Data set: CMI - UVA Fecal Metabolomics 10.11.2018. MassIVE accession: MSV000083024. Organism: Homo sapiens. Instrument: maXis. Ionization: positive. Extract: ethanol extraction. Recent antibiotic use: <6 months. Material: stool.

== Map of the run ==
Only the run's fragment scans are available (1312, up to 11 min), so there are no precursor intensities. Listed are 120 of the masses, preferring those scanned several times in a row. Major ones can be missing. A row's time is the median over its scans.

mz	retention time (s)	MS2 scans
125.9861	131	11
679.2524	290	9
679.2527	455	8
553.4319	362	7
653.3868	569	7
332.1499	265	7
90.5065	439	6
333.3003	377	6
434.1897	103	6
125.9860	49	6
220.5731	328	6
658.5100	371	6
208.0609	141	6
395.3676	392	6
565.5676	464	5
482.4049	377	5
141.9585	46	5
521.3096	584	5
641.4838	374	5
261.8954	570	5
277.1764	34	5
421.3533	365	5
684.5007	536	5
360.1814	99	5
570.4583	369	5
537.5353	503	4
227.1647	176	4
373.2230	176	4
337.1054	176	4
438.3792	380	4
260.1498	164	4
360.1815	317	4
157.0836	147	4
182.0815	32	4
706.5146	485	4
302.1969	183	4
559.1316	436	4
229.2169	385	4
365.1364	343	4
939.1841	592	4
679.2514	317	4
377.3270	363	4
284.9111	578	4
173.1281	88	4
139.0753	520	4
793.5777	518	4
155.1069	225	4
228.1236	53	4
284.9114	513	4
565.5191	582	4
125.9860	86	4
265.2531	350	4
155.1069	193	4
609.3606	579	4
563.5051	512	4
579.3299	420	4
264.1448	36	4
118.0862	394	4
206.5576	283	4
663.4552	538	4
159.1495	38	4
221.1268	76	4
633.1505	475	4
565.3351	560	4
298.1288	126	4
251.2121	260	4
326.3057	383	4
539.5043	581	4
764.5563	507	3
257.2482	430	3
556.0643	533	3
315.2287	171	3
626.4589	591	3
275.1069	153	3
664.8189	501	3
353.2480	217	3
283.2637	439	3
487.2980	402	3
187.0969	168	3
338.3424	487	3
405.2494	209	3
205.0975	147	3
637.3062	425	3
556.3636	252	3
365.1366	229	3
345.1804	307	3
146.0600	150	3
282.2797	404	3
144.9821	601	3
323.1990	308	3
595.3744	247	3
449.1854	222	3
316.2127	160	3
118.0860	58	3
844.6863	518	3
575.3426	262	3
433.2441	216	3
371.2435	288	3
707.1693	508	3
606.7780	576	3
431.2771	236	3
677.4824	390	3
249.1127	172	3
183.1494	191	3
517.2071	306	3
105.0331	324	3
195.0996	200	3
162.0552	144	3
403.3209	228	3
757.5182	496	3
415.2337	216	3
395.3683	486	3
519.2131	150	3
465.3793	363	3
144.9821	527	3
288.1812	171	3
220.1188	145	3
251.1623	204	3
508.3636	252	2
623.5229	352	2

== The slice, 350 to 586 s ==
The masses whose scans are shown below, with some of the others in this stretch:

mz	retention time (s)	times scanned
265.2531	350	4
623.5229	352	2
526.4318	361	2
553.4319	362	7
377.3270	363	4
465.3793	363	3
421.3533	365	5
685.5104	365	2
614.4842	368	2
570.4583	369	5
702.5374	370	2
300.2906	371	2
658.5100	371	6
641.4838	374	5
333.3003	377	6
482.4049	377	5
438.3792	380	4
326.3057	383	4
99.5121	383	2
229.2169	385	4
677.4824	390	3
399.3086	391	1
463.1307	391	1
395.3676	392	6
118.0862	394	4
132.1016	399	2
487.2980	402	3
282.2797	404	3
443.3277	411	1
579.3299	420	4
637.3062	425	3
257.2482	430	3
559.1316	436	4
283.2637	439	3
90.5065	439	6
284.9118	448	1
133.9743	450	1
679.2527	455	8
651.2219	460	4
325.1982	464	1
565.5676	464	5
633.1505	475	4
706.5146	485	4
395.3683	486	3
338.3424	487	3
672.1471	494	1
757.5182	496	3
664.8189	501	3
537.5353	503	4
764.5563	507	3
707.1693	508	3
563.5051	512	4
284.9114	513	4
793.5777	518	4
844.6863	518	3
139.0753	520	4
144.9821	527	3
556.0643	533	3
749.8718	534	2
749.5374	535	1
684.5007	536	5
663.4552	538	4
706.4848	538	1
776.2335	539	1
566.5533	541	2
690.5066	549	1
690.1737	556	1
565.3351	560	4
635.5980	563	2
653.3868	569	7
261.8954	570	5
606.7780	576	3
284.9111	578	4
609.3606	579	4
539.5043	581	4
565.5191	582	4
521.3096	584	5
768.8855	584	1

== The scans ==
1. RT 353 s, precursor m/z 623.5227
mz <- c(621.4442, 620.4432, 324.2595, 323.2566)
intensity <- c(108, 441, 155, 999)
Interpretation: The ion is C36H72NaO6+. Confidence 0.97.
Assigned peaks:
  323.2566 C18H36NaO3+

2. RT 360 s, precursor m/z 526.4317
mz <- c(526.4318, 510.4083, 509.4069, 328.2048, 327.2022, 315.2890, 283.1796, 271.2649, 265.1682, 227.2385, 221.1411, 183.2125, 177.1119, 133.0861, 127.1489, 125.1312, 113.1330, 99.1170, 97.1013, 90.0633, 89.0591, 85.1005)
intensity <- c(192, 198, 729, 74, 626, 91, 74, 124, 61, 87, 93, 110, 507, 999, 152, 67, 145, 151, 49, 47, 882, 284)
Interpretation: C27H60NO8+; most likely C27H56O8 as [M+NH4]+. No structure assigned. Confidence 0.90. Class: Organooxygen compounds.
Candidates for C27H56O8 [M+NH4]+, with the chance of each:
  CCCCCCCCCCCCCOCCOCCOCCOCCOCCOCCOCCO, p=0.19
  CCCCCCCCCCCC(C)OCCOCCOCCOCCOCCOCCOCCO (in silico), p=0.10
  other, p=0.71
Assigned peaks:
  85.1005 C6H13+
  97.1013 C7H13+
  99.1170 C7H15+
  113.1330 C8H17+
  127.1489 C9H19+
  327.2022 C14H31O8+
  509.4069 C27H57O8+
  526.4318 precursor

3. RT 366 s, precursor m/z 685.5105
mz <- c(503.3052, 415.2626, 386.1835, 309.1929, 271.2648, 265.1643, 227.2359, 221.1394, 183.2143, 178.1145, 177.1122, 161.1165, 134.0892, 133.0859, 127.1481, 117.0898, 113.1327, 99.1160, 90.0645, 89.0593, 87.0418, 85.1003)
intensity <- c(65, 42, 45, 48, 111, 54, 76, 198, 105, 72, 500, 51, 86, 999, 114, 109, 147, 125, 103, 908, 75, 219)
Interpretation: Tentatively CCCCCCCCCCCCCOCCOCCOCCOCCOCCOCCOCCOCCOCCOCCOCCO or a related isomer (C35H72O12, [M+H]+). Confidence 0.51. Class: Organooxygen compounds.
Candidates for C35H72O12 [M+H]+, with the chance of each:
  CCCCCCCCCCCCCOCCOCCOCCOCCOCCOCCOCCOCCOCCOCCOCCO, p=0.37
  CC(C)CCCCCCCCCCOCCOCCOCCOCCOCCOCCOCCOCCOCCOCCOCCO, p=0.04
  other, p=0.59
Assigned peaks:
  85.1003 C6H13+
  89.0593 C4H9O2+
  99.1160 C7H15+
  113.1327 C8H17+
  127.1481 C9H19+
  133.0859 C6H13O3+
  161.1165 C8H17O3+
  177.1122 C8H17O4+
  221.1394 C10H21O5+
  265.1643 C12H25O6+
  503.3052 C22H47O12+

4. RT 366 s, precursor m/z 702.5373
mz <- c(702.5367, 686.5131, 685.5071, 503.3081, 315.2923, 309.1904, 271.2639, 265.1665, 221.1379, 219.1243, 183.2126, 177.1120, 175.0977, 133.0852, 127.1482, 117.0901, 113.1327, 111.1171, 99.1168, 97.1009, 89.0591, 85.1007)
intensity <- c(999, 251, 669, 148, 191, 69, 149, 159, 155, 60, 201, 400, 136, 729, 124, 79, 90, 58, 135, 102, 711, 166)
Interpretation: Elutes with scan 3, and the two masses fit one molecule, C35H72O12, as [M+H]+ there and [M+NH4]+ here. The ion is then C35H76NO12+.
Assigned peaks:
  85.1007 C6H13+
  89.0591 C4H9O2+
  97.1009 C7H13+
  99.1168 C7H15+
  111.1171 C8H15+
  113.1327 C8H17+
  117.0901 C6H13O2+
  127.1482 C9H19+
  133.0852 C6H13O3+
  177.1120 C8H17O4+
  221.1379 C10H21O5+
  265.1665 C15H23NO3+•
  271.2639 C17H35O2+
  309.1904 C14H29O7+
  315.2923 C22H37N+•
  503.3081 C22H47O12+
  685.5071 C35H73O12+
  702.5367 precursor

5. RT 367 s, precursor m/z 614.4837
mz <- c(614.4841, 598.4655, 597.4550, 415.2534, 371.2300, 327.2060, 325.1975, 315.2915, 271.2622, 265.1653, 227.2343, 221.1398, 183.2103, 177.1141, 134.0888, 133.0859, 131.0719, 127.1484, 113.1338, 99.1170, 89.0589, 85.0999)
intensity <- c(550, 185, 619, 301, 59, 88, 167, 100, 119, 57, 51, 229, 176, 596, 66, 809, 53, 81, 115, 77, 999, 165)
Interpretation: The ion is C31H68NO10+. Confidence 0.98. Class: Organooxygen compounds.
Assigned peaks:
  89.0589 C4H9O2+
  99.1170 C7H15+
  127.1484 C9H19+
  133.0859 C6H13O3+
  177.1141 C11H15NO+•
  183.2103 C13H27+
  265.1653 C12H25O6+
  271.2622 C17H35O2+
  315.2915 C22H37N+•
  415.2534 C18H39O10+
  614.4841 precursor

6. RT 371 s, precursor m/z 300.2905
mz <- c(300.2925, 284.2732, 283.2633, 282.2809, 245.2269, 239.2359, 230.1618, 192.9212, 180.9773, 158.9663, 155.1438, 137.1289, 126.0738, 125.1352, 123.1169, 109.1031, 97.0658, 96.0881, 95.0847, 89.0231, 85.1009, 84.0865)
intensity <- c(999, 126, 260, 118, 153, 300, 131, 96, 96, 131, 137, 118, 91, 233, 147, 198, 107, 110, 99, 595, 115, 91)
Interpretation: Losses from the precursor: NH3 to 283.2633. Small ions: 89.0231 C3H5O3+, 85.1009 C6H13+. No confident formula. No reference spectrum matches.

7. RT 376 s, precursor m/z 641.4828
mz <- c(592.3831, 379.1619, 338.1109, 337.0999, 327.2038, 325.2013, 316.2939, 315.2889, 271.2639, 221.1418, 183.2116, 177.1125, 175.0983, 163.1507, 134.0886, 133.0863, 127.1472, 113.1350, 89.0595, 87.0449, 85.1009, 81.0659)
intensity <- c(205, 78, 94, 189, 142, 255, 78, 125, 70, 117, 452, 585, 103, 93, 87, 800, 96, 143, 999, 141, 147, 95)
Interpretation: C33H69O11+; most likely C33H68O11 as [M+H]+. No structure assigned. Confidence 0.92. Class: Organooxygen compounds.
Candidates for C33H68O11 [M+H]+, with the chance of each:
  C13-Alcohol-10-ethoxylate, CCCCCCCCCCCCCOCCOCCOCCOCCOCCOCCOCCOCCOCCOCCO, p=0.33
  CC(C)CCCCCCCCCCOCCOCCOCCOCCOCCOCCOCCOCCOCCOCCO, p=0.03
  other, p=0.64
Assigned peaks:
  85.1009 C6H13+
  87.0449 C4H7O2+
  89.0595 C4H9O2+
  127.1472 C9H19+
  133.0863 C6H13O3+
  177.1125 C8H17O4+
  183.2116 C13H27+
  271.2639 C17H35O2+
  315.2889 C19H39O3+
  325.2013 C18H29O5+

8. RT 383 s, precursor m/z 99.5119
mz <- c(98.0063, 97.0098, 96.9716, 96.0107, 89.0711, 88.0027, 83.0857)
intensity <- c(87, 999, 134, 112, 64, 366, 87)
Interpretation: No confident formula. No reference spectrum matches.

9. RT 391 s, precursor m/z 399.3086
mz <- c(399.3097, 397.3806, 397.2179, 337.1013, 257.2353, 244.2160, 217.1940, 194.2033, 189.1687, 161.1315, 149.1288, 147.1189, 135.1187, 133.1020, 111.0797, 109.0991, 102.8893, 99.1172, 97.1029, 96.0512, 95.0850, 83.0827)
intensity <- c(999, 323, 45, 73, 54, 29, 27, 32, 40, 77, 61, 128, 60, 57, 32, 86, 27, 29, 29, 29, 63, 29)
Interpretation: Small ions: 149.1288 C6H17N2O2+, 99.1172 C7H15+, 95.0850 C7H11+. No confident formula. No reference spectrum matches.

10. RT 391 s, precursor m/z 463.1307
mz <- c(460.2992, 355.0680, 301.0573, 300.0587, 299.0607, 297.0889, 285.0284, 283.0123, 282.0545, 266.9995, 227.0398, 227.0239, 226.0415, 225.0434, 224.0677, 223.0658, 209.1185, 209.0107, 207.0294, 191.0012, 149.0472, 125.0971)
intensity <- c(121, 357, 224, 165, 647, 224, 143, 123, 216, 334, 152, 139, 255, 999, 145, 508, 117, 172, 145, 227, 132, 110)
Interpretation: Reads as siloxane background ion. Confidence 1.00.

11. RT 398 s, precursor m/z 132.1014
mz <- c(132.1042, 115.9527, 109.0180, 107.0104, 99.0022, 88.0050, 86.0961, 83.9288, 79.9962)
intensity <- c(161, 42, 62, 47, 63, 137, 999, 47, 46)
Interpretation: Losses from the precursor: CH2O2 to 86.0961. Small ions: 86.0961 C5H12N+. No confident formula. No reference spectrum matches.

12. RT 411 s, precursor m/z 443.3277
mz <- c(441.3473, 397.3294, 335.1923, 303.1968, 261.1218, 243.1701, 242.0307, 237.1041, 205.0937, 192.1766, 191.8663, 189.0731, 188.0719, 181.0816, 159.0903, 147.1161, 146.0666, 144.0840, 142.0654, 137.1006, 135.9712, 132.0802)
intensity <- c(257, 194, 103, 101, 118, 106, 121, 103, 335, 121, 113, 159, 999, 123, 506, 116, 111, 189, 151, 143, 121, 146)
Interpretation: C27H43N2O3+; most likely C27H42N2O3 as [M+H]+. No structure assigned.

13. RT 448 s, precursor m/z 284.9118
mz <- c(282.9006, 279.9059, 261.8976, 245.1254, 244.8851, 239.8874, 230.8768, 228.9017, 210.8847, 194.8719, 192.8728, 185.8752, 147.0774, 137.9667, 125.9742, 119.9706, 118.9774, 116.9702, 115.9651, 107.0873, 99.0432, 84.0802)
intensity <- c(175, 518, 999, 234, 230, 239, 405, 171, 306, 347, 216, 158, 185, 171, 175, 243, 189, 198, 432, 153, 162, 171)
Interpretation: Reads as inorganic or metal-containing ion. Confidence 0.65.

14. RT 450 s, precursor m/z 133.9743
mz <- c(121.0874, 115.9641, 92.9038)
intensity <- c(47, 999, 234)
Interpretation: Reads as inorganic or metal-containing ion. This scan alone may not settle the call. Confidence 0.65.

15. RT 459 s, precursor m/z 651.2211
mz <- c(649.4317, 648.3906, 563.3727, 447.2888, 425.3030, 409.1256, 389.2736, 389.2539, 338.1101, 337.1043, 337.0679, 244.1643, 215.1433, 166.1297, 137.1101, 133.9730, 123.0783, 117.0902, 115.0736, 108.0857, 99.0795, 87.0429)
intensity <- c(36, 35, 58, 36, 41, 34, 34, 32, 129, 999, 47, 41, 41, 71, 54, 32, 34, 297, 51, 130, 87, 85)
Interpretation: The ion is C36H36NaO10+. Confidence 0.96.
Assigned peaks:
  99.0795 C6H11O+
  117.0902 C6H13O2+
  215.1433 C15H19O+
  337.0679 C17H14NaO6+
  337.1043 C18H18NaO5+

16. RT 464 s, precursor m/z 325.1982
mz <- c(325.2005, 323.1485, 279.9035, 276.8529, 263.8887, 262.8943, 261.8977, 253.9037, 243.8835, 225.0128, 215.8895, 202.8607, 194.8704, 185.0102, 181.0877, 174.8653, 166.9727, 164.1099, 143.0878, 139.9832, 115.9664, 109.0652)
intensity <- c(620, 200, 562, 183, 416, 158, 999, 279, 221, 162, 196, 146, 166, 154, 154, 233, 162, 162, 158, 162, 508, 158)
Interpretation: Small ions: 109.0652 C7H9O+. No confident formula. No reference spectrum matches.

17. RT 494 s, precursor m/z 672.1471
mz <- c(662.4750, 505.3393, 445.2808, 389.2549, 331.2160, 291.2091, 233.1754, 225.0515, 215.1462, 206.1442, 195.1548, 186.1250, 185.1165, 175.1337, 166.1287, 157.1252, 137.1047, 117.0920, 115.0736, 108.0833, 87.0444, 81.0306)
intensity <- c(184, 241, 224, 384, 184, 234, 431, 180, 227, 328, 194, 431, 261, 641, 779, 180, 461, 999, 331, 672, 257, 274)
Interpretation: Small ions: 87.0444 C4H7O2+. No confident formula. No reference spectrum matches.

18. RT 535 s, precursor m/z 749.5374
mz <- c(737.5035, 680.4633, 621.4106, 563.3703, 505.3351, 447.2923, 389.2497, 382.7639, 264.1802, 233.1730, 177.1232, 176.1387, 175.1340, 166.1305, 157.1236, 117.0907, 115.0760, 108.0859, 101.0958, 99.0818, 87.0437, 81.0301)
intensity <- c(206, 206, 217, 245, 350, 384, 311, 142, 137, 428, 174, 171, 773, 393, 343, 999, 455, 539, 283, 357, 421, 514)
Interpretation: Small ions: 117.0907 C6H13O2+, 115.0760 C6H11O2+, 101.0958 C6H13O+, 87.0437 C4H7O2+. No confident formula. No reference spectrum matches.

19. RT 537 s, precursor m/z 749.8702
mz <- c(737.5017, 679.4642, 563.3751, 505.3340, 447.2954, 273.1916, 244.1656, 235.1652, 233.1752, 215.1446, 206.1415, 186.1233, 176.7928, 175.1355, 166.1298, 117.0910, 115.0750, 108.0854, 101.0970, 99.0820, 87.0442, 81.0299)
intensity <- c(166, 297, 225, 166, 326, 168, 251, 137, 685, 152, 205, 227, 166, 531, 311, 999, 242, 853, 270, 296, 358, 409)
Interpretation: Small ions: 117.0910 C6H13O2+, 87.0442 C4H7O2+. No confident formula. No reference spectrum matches.

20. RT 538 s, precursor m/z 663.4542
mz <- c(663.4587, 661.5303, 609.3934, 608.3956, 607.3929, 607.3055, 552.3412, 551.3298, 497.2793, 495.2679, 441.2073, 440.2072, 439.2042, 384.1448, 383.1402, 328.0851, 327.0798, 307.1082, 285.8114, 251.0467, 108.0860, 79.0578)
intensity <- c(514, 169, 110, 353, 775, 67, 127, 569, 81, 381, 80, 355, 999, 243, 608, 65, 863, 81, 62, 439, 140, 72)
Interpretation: Tentative: Tris(2,4-di-tert-butylphenyl)phosphate (C42H63O4P, [M+H]+), CC(C)(C)c1ccc(OP(=O)(Oc2ccc(C(C)(C)C)cc2C(C)(C)C)Oc2ccc(C(C)(C)C)cc2C(C)(C)C)c(C(C)(C)C)c1, or a close isomer.
Assigned peaks:
  383.1402 C22H24O4P+
  439.2042 C26H32O4P+
  495.2679 C30H40O4P+
  551.3298 C34H48O4P+
  607.3929 C38H56O4P+
  663.4587 precursor

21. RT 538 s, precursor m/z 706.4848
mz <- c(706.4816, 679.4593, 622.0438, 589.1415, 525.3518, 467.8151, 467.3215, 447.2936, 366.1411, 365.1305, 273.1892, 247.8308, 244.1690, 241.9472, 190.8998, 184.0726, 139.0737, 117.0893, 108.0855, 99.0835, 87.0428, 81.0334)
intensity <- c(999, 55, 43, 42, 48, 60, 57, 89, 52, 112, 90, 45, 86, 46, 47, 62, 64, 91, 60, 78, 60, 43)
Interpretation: Lipid: PC O-32:7 (C40H68NO7P, [M+H]+). Sum composition; the individual chains are not resolved.
Assigned peaks:
  81.0334 C5H5O+
  184.0726 C5H15NO4P+
  244.1690 C16H22NO+
  365.1305 C22H22O3P+
  679.4593 C38H66NO7P+•
  706.4816 precursor

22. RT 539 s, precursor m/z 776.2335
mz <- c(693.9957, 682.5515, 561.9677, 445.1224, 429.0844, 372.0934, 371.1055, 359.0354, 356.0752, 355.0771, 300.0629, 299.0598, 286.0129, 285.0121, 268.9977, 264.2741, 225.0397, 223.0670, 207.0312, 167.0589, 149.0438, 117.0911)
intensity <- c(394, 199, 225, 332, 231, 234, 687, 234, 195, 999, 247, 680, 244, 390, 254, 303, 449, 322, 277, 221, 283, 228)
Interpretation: Reads as siloxane background ion. This scan alone may not settle the call. Confidence 0.93.

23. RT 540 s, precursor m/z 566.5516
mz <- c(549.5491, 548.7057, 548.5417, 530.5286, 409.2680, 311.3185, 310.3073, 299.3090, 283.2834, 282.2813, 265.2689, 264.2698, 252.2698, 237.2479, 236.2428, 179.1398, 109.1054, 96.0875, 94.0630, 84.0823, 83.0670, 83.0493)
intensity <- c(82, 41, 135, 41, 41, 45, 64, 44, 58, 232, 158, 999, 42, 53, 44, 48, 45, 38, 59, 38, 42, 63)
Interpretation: The ion is C36H72NO3+.

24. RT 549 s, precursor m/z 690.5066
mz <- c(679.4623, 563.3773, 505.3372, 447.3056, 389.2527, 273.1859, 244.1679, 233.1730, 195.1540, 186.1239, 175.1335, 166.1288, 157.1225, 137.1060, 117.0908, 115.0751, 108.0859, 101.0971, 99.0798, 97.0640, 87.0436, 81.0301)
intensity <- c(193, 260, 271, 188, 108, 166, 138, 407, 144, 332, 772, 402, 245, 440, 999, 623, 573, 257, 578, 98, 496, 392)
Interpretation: Small ions: 157.1225 C9H17O2+, 117.0908 C6H13O2+, 115.0751 C6H11O2+, 87.0436 C4H7O2+. No confident formula. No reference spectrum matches.

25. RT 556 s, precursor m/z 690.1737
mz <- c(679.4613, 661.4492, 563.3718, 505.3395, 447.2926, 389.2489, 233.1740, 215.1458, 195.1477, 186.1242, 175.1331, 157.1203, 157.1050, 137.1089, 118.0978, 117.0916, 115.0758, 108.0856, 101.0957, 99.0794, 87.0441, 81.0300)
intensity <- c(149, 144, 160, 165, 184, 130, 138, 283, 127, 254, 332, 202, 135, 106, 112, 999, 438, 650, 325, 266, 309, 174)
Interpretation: Small ions: 117.0916 C6H13O2+, 115.0758 C6H11O2+, 87.0441 C4H7O2+. No confident formula. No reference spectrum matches.

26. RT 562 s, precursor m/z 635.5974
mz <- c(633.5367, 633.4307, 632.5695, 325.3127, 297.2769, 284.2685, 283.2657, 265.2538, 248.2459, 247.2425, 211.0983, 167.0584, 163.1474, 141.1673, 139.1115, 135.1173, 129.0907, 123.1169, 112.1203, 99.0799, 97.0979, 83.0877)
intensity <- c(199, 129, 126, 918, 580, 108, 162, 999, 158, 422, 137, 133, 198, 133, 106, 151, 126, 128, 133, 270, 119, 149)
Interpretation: Tentative composition C41H79O4+. This scan alone may not settle the call.

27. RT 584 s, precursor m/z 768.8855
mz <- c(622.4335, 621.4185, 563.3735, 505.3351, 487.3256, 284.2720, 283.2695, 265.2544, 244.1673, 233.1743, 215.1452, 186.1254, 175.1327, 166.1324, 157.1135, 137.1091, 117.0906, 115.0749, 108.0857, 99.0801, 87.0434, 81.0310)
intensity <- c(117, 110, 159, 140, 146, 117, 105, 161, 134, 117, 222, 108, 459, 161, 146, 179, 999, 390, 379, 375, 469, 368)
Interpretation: Small ions: 99.0801 C6H11O+. No confident formula. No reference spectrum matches.

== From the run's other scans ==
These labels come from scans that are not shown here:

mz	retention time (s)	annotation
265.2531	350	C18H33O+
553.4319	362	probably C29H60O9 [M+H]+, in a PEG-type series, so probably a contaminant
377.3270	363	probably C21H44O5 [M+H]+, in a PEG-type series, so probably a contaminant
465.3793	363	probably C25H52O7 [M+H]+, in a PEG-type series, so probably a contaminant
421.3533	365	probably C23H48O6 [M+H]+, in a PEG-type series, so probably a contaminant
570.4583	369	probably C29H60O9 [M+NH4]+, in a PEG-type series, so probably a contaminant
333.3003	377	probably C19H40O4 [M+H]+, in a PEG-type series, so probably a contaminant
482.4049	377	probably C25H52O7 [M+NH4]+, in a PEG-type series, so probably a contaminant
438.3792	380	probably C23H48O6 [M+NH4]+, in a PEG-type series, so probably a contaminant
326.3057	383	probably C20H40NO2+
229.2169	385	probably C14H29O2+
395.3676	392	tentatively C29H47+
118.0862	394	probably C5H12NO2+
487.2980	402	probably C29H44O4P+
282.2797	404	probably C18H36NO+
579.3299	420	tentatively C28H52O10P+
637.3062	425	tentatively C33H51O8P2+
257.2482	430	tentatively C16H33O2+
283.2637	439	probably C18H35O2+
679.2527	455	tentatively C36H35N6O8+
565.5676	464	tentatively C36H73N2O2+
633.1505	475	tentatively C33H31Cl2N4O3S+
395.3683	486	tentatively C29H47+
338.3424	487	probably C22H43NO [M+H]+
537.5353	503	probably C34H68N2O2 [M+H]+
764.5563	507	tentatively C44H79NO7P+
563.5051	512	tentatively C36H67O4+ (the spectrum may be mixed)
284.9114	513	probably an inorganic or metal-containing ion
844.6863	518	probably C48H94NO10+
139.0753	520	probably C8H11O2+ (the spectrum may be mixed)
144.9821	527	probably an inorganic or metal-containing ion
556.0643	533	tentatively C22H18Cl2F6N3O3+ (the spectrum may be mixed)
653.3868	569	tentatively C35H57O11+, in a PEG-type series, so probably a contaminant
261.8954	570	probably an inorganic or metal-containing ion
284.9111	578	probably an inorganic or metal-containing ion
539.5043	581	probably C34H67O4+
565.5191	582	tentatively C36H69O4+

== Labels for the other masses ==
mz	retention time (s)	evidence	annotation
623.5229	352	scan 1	C36H72NaO6+
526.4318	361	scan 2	probably C27H56O8 [M+NH4]+, in a PEG-type series, so probably a contaminant
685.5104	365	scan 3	tentatively CCCCCCCCCCCCCOCCOCCOCCOCCOCCOCCOCCOCCOCCOCCOCCO or an isomer, C35H72O12 [M+H]+, usually a lab contaminant
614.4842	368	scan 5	C31H68NO10+, in a PEG-type series, so probably a contaminant
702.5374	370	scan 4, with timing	probably [M+NH4]+ of the molecule that gives 685.5104 (C35H72O12), usually a lab contaminant
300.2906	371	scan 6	unlabelled
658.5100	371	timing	probably [M+NH4]+ of the molecule that gives 641.4838 (C33H68O11), in a PEG-type series, so probably a contaminant
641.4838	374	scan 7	probably C33H68O11 [M+H]+, in a PEG-type series, so probably a contaminant
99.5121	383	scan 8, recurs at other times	unlabelled (perhaps background, or a peak's tail)
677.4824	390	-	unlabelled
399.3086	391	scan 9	unlabelled
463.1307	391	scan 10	probably a siloxane background ion
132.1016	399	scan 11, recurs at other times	unlabelled (perhaps background, or a peak's tail)
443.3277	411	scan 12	probably C27H42N2O3 [M+H]+
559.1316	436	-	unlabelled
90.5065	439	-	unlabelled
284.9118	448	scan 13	probably an inorganic or metal-containing ion
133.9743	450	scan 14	probably an inorganic or metal-containing ion
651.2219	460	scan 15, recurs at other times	C36H36NaO10+ (perhaps background, or a peak's tail)
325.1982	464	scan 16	unlabelled
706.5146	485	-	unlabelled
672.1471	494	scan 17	unlabelled
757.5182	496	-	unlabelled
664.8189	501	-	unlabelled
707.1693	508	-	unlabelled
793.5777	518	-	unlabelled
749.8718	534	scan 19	unlabelled
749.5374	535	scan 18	unlabelled
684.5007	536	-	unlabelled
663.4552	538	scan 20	tentatively Tris(2,4-di-tert-butylphenyl)phosphate or an isomer, C42H63O4P [M+H]+, usually a lab contaminant
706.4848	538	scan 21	PC O-32:7, C40H68NO7P [M+H]+
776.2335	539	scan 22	probably a siloxane background ion
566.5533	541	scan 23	probably C36H72NO3+
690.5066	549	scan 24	unlabelled
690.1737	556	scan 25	unlabelled
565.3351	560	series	likely a PEG-type polymer or detergent, one of a series 44.026 Da apart in neutral mass
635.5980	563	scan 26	tentatively C41H79O4+
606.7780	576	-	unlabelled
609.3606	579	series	likely a PEG-type polymer or detergent, one of a series 44.026 Da apart in neutral mass
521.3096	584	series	likely a PEG-type polymer or detergent, one of a series 44.026 Da apart in neutral mass
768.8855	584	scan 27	unlabelled

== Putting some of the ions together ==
- At 365 s, 2 masses probably come from one molecule, tentatively CCCCCCCCCCCCCOCCOCCOCCOCCOCCOCCOCCOCCOCCOCCOCCO or an isomer (C35H72O12), usually a lab contaminant: 685.5104 [M+H]+ and 702.5374 [M+NH4]+.
- At 374 s, 2 masses probably come from one molecule, C33H68O11, in a PEG-type series, so probably a contaminant: 641.4838 [M+H]+ and 658.5100 [M+NH4]+.